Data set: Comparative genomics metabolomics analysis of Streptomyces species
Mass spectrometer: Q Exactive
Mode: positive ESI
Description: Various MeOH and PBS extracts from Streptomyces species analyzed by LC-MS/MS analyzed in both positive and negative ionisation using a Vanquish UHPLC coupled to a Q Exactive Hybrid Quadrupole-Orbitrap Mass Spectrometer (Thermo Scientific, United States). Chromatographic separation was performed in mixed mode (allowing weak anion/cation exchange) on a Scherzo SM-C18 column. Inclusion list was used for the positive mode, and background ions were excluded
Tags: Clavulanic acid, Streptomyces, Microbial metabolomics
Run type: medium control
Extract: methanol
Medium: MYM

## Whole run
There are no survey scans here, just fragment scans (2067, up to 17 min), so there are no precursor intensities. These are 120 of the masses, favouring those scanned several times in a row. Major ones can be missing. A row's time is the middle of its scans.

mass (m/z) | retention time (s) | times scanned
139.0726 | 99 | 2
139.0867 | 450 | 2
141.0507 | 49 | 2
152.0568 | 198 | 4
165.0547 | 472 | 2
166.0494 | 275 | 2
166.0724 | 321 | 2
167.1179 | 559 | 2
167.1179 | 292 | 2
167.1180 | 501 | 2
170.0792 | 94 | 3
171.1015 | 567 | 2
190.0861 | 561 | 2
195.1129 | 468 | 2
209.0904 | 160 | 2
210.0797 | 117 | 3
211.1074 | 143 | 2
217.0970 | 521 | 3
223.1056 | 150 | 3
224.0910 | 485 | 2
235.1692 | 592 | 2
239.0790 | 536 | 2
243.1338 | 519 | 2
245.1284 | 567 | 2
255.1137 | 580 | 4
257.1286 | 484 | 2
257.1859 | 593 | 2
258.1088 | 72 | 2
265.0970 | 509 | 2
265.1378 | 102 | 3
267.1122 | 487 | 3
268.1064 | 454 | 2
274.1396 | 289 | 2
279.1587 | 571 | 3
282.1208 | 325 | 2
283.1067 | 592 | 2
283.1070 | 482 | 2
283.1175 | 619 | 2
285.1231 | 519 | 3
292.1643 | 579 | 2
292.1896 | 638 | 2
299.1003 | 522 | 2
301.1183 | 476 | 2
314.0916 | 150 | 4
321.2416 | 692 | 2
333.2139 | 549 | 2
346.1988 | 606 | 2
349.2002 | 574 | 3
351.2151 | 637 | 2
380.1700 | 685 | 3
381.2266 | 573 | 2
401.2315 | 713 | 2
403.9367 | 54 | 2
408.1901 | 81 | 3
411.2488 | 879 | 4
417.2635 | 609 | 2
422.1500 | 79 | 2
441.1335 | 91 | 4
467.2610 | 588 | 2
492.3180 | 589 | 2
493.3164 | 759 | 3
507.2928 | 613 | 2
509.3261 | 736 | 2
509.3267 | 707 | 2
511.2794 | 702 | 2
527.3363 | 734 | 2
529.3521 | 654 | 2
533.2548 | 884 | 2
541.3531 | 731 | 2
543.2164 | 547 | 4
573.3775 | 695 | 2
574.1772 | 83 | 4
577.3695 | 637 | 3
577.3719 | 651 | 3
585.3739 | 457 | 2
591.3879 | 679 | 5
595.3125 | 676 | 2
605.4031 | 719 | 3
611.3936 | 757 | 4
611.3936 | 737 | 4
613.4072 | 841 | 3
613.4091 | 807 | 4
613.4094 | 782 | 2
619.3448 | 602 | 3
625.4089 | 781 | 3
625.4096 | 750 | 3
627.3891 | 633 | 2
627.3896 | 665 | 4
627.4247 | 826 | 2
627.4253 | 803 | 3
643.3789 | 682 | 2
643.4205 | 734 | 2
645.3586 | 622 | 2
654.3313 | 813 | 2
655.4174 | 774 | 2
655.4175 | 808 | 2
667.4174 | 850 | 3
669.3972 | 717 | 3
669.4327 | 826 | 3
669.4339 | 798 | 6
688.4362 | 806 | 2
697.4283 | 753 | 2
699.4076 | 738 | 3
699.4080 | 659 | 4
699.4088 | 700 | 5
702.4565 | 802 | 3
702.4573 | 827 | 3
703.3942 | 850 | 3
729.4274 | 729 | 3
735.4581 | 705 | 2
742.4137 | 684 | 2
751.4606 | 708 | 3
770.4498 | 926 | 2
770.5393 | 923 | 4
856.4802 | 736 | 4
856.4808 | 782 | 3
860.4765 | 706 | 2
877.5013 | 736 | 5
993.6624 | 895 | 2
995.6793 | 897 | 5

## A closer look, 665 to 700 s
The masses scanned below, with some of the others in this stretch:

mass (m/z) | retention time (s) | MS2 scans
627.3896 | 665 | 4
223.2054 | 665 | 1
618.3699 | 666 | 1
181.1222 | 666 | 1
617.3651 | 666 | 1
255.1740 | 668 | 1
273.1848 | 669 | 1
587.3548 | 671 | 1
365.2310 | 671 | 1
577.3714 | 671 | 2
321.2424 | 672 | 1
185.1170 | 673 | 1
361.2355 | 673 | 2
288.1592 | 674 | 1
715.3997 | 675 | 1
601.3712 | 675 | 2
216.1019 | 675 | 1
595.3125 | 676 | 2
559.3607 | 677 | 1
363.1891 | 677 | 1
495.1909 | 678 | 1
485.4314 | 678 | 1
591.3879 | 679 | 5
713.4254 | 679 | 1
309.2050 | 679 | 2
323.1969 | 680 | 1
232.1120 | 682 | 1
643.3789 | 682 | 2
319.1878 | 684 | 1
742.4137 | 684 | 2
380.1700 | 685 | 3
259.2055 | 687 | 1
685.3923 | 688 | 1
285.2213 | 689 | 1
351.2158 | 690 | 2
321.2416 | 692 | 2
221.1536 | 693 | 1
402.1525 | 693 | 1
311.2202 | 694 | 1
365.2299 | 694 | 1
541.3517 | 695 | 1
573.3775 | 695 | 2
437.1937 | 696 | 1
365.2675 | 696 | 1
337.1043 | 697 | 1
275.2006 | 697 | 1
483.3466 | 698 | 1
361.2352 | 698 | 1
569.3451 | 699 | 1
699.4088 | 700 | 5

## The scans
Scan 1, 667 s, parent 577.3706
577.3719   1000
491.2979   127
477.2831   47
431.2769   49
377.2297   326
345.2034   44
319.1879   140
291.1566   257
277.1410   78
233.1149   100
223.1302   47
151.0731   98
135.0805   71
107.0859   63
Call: Low-mass fragments fit 135.0805 C9H11O+, 107.0859 C8H11+. No formula scored well. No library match.

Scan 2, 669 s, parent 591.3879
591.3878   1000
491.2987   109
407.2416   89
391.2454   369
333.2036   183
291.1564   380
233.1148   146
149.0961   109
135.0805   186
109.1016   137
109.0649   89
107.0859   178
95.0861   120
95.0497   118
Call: Tentative composition C34H55O8+. This ion alone may not settle the call. (p = 0.77).
Annotated peaks:
m/z 95.0497 C6H7O+
m/z 95.0861 C7H11+
m/z 107.0859 C8H11+
m/z 109.0649 C7H9O+
m/z 109.1016 C8H13+
m/z 135.0805 C9H11O+
m/z 149.0961 C10H13O+
m/z 591.3878 precursor

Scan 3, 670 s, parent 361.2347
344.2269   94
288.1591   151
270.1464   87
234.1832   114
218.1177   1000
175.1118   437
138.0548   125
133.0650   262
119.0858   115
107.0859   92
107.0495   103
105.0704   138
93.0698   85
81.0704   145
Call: Low-mass fragments fit 138.0548 C7H8NO2+, 119.0858 C9H11+, 107.0859 C8H11+, 107.0495 C7H7O+, 105.0704 C8H9+, 93.0698 C7H9+, 81.0704 C6H9+. No formula scored well. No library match.

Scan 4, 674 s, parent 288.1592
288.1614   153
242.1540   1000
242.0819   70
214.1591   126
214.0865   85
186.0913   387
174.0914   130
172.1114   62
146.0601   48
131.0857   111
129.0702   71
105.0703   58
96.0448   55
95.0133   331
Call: Ion formula C17H22NO3+; adduct and structure open. (p = 1.00).
Annotated peaks:
m/z 95.0133 C5H3O2+
m/z 96.0448 C5H6NO+
m/z 105.0703 C8H9+
m/z 129.0702 C10H9+
m/z 131.0857 C10H11+
m/z 146.0601 C9H8NO+
m/z 172.1114 C12H14N+
m/z 174.0914 C11H12NO+
m/z 186.0913 C12H12NO+
m/z 214.0865 C13H12NO2+ (C4H10O lost)
m/z 214.1591 C15H20N+ (C2H2O3 lost)
m/z 242.1540 C16H20NO+ (CH2O2 lost)
m/z 288.1614 precursor

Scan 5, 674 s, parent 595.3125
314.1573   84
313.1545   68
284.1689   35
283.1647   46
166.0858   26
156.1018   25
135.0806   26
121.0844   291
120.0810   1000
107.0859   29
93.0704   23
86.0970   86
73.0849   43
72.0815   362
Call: Tentative composition C32H43N4O7+. This ion alone may not settle the call. (p = 0.89).
Annotated peaks:
m/z 72.0815 C4H10N+
m/z 86.0970 C5H12N+
m/z 120.0810 C8H10N+
m/z 283.1647 C14H23N2O4+
m/z 313.1545 C18H21N2O3+

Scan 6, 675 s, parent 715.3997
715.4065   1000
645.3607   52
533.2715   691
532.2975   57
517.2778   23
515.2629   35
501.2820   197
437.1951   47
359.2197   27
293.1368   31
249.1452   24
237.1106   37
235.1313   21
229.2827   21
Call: C38H60NaO11+; most likely C38H60O11 as [M+Na]+. No structure assigned. (p = 0.92).
Annotated peaks:
m/z 237.1106 C11H18NaO4+
m/z 293.1368 C14H22NaO5+
m/z 437.1951 C24H30NaO6+
m/z 501.2820 C27H42NaO7+
m/z 515.2629 C27H40NaO8+
m/z 533.2715 C27H42NaO9+
m/z 645.3607 C34H54NaO10+ (C4H6O lost)
m/z 715.4065 precursor

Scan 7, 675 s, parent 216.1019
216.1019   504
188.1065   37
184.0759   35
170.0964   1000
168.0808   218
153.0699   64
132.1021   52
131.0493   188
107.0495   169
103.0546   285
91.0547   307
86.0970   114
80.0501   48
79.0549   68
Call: C13H13NO2, seen as [M+H]+. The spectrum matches 3-phenyl-2-pyrrolylpropanoic acid, O=C(O)C(Cc1ccccc1)n1cccc1 (MSI level 2). (Phenylpropanoic acids).
Annotated peaks:
m/z 79.0549 C6H7+
m/z 80.0501 C5H6N+
m/z 91.0547 C7H7+ benzyl/tropylium
m/z 103.0546 C8H7+
m/z 107.0495 C7H7O+
m/z 131.0493 C9H7O+ (C4H7NO lost)
m/z 153.0699 C12H9+ (CH5NO2 lost)
m/z 168.0808 C12H10N+ (CH4O2 lost)
m/z 170.0964 C12H12N+ (CH2O2 lost)
m/z 188.1065 C12H14NO+ (CO lost)
m/z 216.1019 precursor

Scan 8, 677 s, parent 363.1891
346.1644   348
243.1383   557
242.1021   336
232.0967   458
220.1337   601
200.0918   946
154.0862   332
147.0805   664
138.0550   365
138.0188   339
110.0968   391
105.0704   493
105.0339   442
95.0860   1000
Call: Tentative composition C17H28N2NaO5+. The call may need more than this one scan. (p = 0.52).
Annotated peaks:
m/z 95.0860 C7H11+
m/z 105.0339 C7H5O+
m/z 105.0704 C8H9+
m/z 110.0968 C7H12N+
m/z 138.0188 C6H4NO3+
m/z 138.0550 C7H8NO2+
m/z 147.0805 C10H11O+
m/z 154.0862 C8H12NO2+
m/z 200.0918 C9H14NO4+
m/z 220.1337 C13H18NO2+
m/z 242.1021 C11H16NO5+
m/z 243.1383 C16H19O2+

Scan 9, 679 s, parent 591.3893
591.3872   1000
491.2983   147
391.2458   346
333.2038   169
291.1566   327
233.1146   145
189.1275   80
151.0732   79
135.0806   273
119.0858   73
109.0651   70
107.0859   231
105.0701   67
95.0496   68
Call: Low-mass fragments fit 135.0806 C9H11O+, 119.0858 C9H11+, 109.0651 C7H9O+, 107.0859 C8H11+, 105.0701 C8H9+, 95.0496 C6H7O+. No formula scored well. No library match.

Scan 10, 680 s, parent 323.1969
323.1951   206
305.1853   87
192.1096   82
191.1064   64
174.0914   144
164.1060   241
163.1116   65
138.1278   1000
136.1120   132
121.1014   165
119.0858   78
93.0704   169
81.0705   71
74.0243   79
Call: Tentative composition C17H27N2O4+. (p = 0.65).
Annotated peaks:
m/z 74.0243 C2H4NO2+
m/z 81.0705 C6H9+
m/z 93.0704 C7H9+
m/z 119.0858 C9H11+
m/z 121.1014 C9H13+
m/z 136.1120 C9H14N+
m/z 138.1278 C9H16N+
m/z 163.1116 C11H15O+
m/z 174.0914 C11H12NO+
m/z 191.1064 C12H15O2+
m/z 323.1951 precursor

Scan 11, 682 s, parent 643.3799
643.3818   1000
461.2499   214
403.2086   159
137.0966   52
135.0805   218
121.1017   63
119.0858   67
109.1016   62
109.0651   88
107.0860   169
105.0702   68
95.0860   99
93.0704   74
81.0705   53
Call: Low-mass fragments fit 137.0966 C9H13O+, 135.0805 C9H11O+, 121.1017 C9H13+, 119.0858 C9H11+, 109.1016 C8H13+, 109.0651 C7H9O+, 107.0860 C8H11+, 105.0702 C8H9+, 95.0860 C7H11+, 93.0704 C7H9+, 81.0705 C6H9+. Ranked ion formulas (unconfirmed): C32H55N2O11+ 0.36. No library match.

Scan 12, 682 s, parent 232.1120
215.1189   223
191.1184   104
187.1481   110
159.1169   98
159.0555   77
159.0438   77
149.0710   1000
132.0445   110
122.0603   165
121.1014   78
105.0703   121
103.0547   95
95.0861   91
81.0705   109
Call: Low-mass fragments fit 121.1014 C9H13+, 105.0703 C8H9+, 103.0547 C8H7+, 95.0861 C7H11+, 81.0705 C6H9+. No formula scored well. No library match.

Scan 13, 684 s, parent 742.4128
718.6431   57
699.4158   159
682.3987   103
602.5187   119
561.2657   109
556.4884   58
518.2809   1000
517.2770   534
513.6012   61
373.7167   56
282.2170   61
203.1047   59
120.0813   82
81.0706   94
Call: Low-mass fragments fit 120.0813 C8H10N+, 81.0706 C6H9+. No formula scored well. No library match.

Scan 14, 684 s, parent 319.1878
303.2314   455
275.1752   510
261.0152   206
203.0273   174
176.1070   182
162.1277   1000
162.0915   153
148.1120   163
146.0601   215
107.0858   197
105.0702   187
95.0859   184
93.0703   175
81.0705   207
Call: Low-mass fragments fit 162.1277 C11H16N+, 148.1120 C10H14N+, 107.0858 C8H11+, 105.0702 C8H9+, 95.0859 C7H11+, 93.0703 C7H9+, 81.0705 C6H9+. No formula scored well. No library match.

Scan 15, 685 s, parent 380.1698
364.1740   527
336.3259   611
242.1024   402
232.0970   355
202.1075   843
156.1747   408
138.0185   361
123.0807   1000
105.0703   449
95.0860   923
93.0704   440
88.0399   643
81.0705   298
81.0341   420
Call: C19H26NO7+; most likely C19H25NO7 as [M+H]+. No structure assigned. (p = 0.83).
Annotated peaks:
m/z 81.0341 C5H5O+
m/z 81.0705 C6H9+
m/z 88.0399 C3H6NO2+
m/z 93.0704 C7H9+
m/z 95.0860 C7H11+
m/z 105.0703 C8H9+
m/z 123.0807 C8H11O+
m/z 138.0185 C6H4NO3+
m/z 202.1075 C9H16NO4+
m/z 232.0970 C13H14NO3+
m/z 242.1024 C11H16NO5+

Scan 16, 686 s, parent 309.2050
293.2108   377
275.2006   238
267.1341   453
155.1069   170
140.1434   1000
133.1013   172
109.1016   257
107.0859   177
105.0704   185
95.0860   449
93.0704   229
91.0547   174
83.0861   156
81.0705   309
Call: Tentative composition C18H29O4+. (p = 0.72).
Annotated peaks:
m/z 81.0705 C6H9+
m/z 83.0861 C6H11+
m/z 91.0547 C7H7+
m/z 93.0704 C7H9+
m/z 95.0860 C7H11+
m/z 105.0704 C8H9+
m/z 107.0859 C8H11+
m/z 109.1016 C8H13+
m/z 133.1013 C10H13+
m/z 155.1069 C9H15O2+

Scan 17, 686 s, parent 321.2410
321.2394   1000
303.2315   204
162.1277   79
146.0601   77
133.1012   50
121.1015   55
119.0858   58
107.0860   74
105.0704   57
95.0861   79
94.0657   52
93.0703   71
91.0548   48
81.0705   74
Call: Precursor loses H2O to 303.2315. Low-mass fragments fit 133.1012 C10H13+, 121.1015 C9H13+, 119.0858 C9H11+, 107.0860 C8H11+, 105.0704 C8H9+, 95.0861 C7H11+, 94.0657 C6H8N+, 93.0703 C7H9+, 91.0548 C7H7+, 81.0705 C6H9+. No formula scored well. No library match.

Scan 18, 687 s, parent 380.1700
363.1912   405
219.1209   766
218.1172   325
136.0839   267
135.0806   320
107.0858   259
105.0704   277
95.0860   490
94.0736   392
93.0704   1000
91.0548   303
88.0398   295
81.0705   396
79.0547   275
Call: Ion formula C19H26NO7+; adduct and structure open. A better scan would help confirm this. (p = 0.96).
Annotated peaks:
m/z 79.0547 C6H7+
m/z 81.0705 C6H9+
m/z 88.0398 C3H6NO2+
m/z 91.0548 C7H7+
m/z 93.0704 C7H9+
m/z 95.0860 C7H11+
m/z 105.0704 C8H9+
m/z 107.0858 C8H11+
m/z 135.0806 C9H11O+
m/z 218.1172 C13H16NO2+

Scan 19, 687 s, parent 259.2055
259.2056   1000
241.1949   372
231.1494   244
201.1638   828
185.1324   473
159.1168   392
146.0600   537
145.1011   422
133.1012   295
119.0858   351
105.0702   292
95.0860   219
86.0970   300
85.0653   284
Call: Precursor loses H2O to 241.1949. Low-mass fragments fit 159.1168 C12H15+, 145.1011 C11H13+, 133.1012 C10H13+, 119.0858 C9H11+, 105.0702 C8H9+, 95.0860 C7H11+, 85.0653 C5H9O+. No formula scored well. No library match.

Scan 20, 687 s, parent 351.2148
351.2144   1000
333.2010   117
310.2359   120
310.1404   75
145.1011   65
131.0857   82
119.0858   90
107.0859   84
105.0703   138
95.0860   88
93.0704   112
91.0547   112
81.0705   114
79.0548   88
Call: Tentative composition C18H32NaO5+. A better scan would help confirm this. (p = 0.68).
Annotated peaks:
m/z 79.0548 C6H7+
m/z 81.0705 C6H9+
m/z 91.0547 C7H7+
m/z 93.0704 C7H9+
m/z 95.0860 C7H11+
m/z 105.0703 C8H9+
m/z 107.0859 C8H11+
m/z 119.0858 C9H11+
m/z 131.0857 C10H11+
m/z 145.1011 C11H13+
m/z 351.2144 precursor

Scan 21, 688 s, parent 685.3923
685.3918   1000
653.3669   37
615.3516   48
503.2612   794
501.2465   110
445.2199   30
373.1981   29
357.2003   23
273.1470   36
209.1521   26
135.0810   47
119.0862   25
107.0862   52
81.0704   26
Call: C37H58NaO10+; most likely C37H58O10 as [M+Na]+. No structure assigned. (p = 0.94).
Annotated peaks:
m/z 107.0862 C8H11+
m/z 135.0810 C9H11O+
m/z 273.1470 C15H22NaO3+
m/z 501.2465 C26H38NaO8+
m/z 503.2612 C26H40NaO8+
m/z 653.3669 C36H54NaO9+ (CH4O lost)
m/z 685.3918 precursor

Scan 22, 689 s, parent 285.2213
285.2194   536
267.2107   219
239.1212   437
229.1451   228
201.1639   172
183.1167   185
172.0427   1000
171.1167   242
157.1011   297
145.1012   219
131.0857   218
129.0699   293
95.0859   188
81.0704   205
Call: Precursor loses H2O to 267.2107. Low-mass fragments fit 171.1167 C13H15+, 157.1011 C12H13+, 145.1012 C11H13+, 131.0857 C10H11+, 129.0699 C10H9+, 95.0859 C7H11+, 81.0704 C6H9+. No formula scored well. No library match.

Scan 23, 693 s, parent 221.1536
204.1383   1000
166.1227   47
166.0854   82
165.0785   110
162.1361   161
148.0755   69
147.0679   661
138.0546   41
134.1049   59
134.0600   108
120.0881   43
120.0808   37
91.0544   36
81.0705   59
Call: Tentative composition C14H21O2+. The call may need more than this one scan. Much of the strong signal is not assigned to this ion.

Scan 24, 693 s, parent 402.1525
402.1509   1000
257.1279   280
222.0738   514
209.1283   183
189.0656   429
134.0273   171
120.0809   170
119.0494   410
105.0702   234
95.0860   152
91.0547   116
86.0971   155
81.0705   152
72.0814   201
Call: Ion formula C19H25NNaO7+; adduct and structure open. This ion alone may not settle the call. (p = 0.91).
Annotated peaks:
m/z 72.0814 C4H10N+
m/z 81.0705 C6H9+
m/z 86.0971 C5H12N+
m/z 91.0547 C7H7+
m/z 95.0860 C7H11+
m/z 105.0702 C8H9+
m/z 119.0494 C8H7O+
m/z 120.0809 C8H10N+
m/z 222.0738 C9H13NNaO4+
m/z 402.1509 precursor

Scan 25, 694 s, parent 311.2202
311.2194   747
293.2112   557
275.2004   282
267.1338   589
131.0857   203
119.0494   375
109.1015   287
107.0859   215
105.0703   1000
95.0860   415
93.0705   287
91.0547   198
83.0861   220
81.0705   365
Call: Precursor loses H2O to 293.2112, 2 H2O to 275.2004. Low-mass fragments fit 109.1015 C8H13+, 107.0859 C8H11+, 105.0703 C8H9+, 95.0860 C7H11+, 93.0705 C7H9+, 91.0547 C7H7+, 83.0861 C6H11+, 81.0705 C6H9+. No formula scored well. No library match.

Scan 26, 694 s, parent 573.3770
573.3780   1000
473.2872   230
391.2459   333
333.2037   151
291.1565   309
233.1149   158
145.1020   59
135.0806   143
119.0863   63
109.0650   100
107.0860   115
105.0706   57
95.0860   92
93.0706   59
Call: Ion formula C34H53O7+; adduct and structure open. A better scan would help confirm this. (p = 0.92).
Annotated peaks:
m/z 93.0706 C7H9+
m/z 95.0860 C7H11+
m/z 105.0706 C8H9+
m/z 107.0860 C8H11+
m/z 109.0650 C7H9O+
m/z 119.0863 C9H11+
m/z 135.0806 C9H11O+
m/z 145.1020 C11H13+
m/z 573.3780 precursor

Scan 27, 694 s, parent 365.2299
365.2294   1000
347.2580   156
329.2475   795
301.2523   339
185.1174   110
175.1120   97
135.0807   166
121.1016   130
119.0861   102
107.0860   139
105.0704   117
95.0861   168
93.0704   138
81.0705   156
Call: Low-mass fragments fit 135.0807 C9H11O+, 121.1016 C9H13+, 119.0861 C9H11+, 107.0860 C8H11+, 105.0704 C8H9+, 95.0861 C7H11+, 93.0704 C7H9+, 81.0705 C6H9+. No formula scored well. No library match.

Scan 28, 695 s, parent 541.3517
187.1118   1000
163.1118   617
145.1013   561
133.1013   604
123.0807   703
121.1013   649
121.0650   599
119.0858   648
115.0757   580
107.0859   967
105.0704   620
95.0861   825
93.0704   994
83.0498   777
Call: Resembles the [M+H-2H2O]+ spectrum of Cucurbitacin IIb (CC(C)(O)CCC(=O)C(C)(O)C1C(O)CC2(C)C3CC=C4C(CC(O)C(O)C4(C)C)C3(C)C(=O)CC12C, m/z 485.3262); the precursor differs by +C3H4O. That gives C33H49O6+. Treat the relationship as a lead only.
Annotated peaks:
m/z 83.0498 C5H7O+
m/z 93.0704 C7H9+
m/z 95.0861 C7H11+
m/z 105.0704 C8H9+
m/z 107.0859 C8H11+
m/z 119.0858 C9H11+
m/z 121.0650 C8H9O+
m/z 121.1013 C9H13+
m/z 123.0807 C8H11O+
m/z 133.1013 C10H13+
m/z 145.1013 C11H13+
m/z 163.1118 C11H15O+
m/z 187.1118 C13H15O+

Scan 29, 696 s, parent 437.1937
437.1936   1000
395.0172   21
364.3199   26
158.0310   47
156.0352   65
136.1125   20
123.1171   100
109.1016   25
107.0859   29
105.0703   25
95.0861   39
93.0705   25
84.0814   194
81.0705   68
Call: Low-mass fragments fit 136.1125 C9H14N+, 123.1171 C9H15+, 109.1016 C8H13+, 107.0859 C8H11+, 105.0703 C8H9+, 95.0861 C7H11+, 93.0705 C7H9+, 84.0814 C5H10N+, 81.0705 C6H9+. No formula scored well. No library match.

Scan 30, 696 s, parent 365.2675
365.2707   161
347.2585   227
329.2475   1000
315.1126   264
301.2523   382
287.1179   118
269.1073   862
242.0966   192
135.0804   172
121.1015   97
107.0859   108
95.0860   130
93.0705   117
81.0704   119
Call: Ion formula C22H37O4+; adduct and structure open. (p = 1.00).
Annotated peaks:
m/z 81.0704 C6H9+
m/z 93.0705 C7H9+
m/z 95.0860 C7H11+
m/z 107.0859 C8H11+
m/z 121.1015 C9H13+
m/z 135.0804 C9H11O+
m/z 301.2523 C21H33O+ (CH2O2 + H2O lost)
m/z 329.2475 C22H33O2+ (2 H2O lost)
m/z 347.2585 C22H35O3+ (H2O lost)
m/z 365.2707 precursor

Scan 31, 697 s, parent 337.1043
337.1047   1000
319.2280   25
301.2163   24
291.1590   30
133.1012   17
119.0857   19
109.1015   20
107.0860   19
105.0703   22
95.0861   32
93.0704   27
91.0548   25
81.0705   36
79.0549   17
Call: Tentative composition C18H18NaO5+. (p = 0.58).
Annotated peaks:
m/z 79.0549 C6H7+
m/z 81.0705 C6H9+
m/z 91.0548 C7H7+
m/z 93.0704 C7H9+
m/z 95.0861 C7H11+
m/z 105.0703 C8H9+
m/z 107.0860 C8H11+
m/z 109.1015 C8H13+
m/z 119.0857 C9H11+
m/z 133.1012 C10H13+
m/z 337.1047 precursor

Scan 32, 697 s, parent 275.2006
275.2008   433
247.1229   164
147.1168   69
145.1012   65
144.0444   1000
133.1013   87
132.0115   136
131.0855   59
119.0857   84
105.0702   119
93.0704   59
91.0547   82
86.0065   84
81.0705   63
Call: Ion formula C18H27O2+; adduct and structure open. Much of the strong signal is not assigned to this ion.

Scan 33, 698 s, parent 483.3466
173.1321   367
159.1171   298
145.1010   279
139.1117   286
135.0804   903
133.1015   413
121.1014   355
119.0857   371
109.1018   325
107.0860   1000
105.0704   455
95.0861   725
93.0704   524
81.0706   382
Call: Ion formula C31H47O4+; adduct and structure open. (p = 1.00).
Annotated peaks:
m/z 81.0706 C6H9+
m/z 93.0704 C7H9+
m/z 95.0861 C7H11+
m/z 105.0704 C8H9+
m/z 107.0860 C8H11+
m/z 109.1018 C8H13+
m/z 119.0857 C9H11+
m/z 121.1014 C9H13+
m/z 133.1015 C10H13+
m/z 135.0804 C9H11O+
m/z 139.1117 C9H15O+
m/z 145.1010 C11H13+
m/z 159.1171 C12H15+
m/z 173.1321 C13H17+

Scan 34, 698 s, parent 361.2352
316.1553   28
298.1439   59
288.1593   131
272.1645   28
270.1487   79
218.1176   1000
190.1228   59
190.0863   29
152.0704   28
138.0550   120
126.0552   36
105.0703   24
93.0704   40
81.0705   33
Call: Tentative composition C20H34NaO4+. This ion alone may not settle the call. Much of the strong signal is not assigned to this ion.

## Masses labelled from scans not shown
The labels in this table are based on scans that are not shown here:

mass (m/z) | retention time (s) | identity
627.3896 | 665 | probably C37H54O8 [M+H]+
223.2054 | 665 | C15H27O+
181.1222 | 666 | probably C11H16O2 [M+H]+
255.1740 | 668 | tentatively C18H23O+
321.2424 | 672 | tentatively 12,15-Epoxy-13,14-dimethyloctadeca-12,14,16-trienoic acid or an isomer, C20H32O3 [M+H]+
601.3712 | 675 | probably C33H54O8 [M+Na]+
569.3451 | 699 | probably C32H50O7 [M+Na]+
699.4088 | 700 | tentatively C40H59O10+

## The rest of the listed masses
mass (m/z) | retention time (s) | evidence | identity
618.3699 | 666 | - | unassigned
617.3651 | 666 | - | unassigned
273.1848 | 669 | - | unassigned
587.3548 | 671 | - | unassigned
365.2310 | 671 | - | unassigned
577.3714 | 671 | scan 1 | unassigned
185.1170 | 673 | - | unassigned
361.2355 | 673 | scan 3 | unassigned
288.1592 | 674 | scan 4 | C17H22NO3+
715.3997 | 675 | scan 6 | probably C38H60O11 [M+Na]+
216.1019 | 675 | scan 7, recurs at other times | putatively 3-phenyl-2-pyrrolylpropanoic acid, C13H13NO2 [M+H]+ (perhaps background, or a peak's tail)
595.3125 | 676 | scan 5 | tentatively C32H43N4O7+
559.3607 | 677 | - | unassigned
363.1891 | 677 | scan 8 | tentatively C17H28N2NaO5+
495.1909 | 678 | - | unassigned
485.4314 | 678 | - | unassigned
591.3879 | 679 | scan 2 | tentatively C34H55O8+
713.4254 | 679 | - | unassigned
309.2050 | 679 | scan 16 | tentatively C18H29O4+
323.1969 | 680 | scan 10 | tentatively C17H27N2O4+
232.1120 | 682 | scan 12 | unassigned
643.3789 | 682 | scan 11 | unassigned
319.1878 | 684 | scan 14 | unassigned
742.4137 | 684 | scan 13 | unassigned
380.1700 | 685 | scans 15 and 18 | probably C19H25NO7 [M+H]+
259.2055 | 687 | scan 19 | unassigned
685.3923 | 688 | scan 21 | probably C37H58O10 [M+Na]+
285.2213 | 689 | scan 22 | unassigned
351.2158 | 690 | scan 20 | tentatively C18H32NaO5+
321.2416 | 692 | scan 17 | unassigned
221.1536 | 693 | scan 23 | tentatively C14H21O2+ (the spectrum may be mixed)
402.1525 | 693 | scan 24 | probably C19H25NNaO7+
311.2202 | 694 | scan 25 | unassigned
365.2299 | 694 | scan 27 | unassigned
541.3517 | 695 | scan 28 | C33H49O6+
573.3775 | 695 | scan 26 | probably C34H53O7+
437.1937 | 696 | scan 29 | unassigned
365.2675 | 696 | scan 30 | C22H37O4+
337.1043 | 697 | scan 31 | tentatively C18H18NaO5+
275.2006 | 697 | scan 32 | probably C18H27O2+ (the spectrum may be mixed)
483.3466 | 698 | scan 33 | C31H47O4+
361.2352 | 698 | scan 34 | tentatively C20H34NaO4+ (the spectrum may be mixed)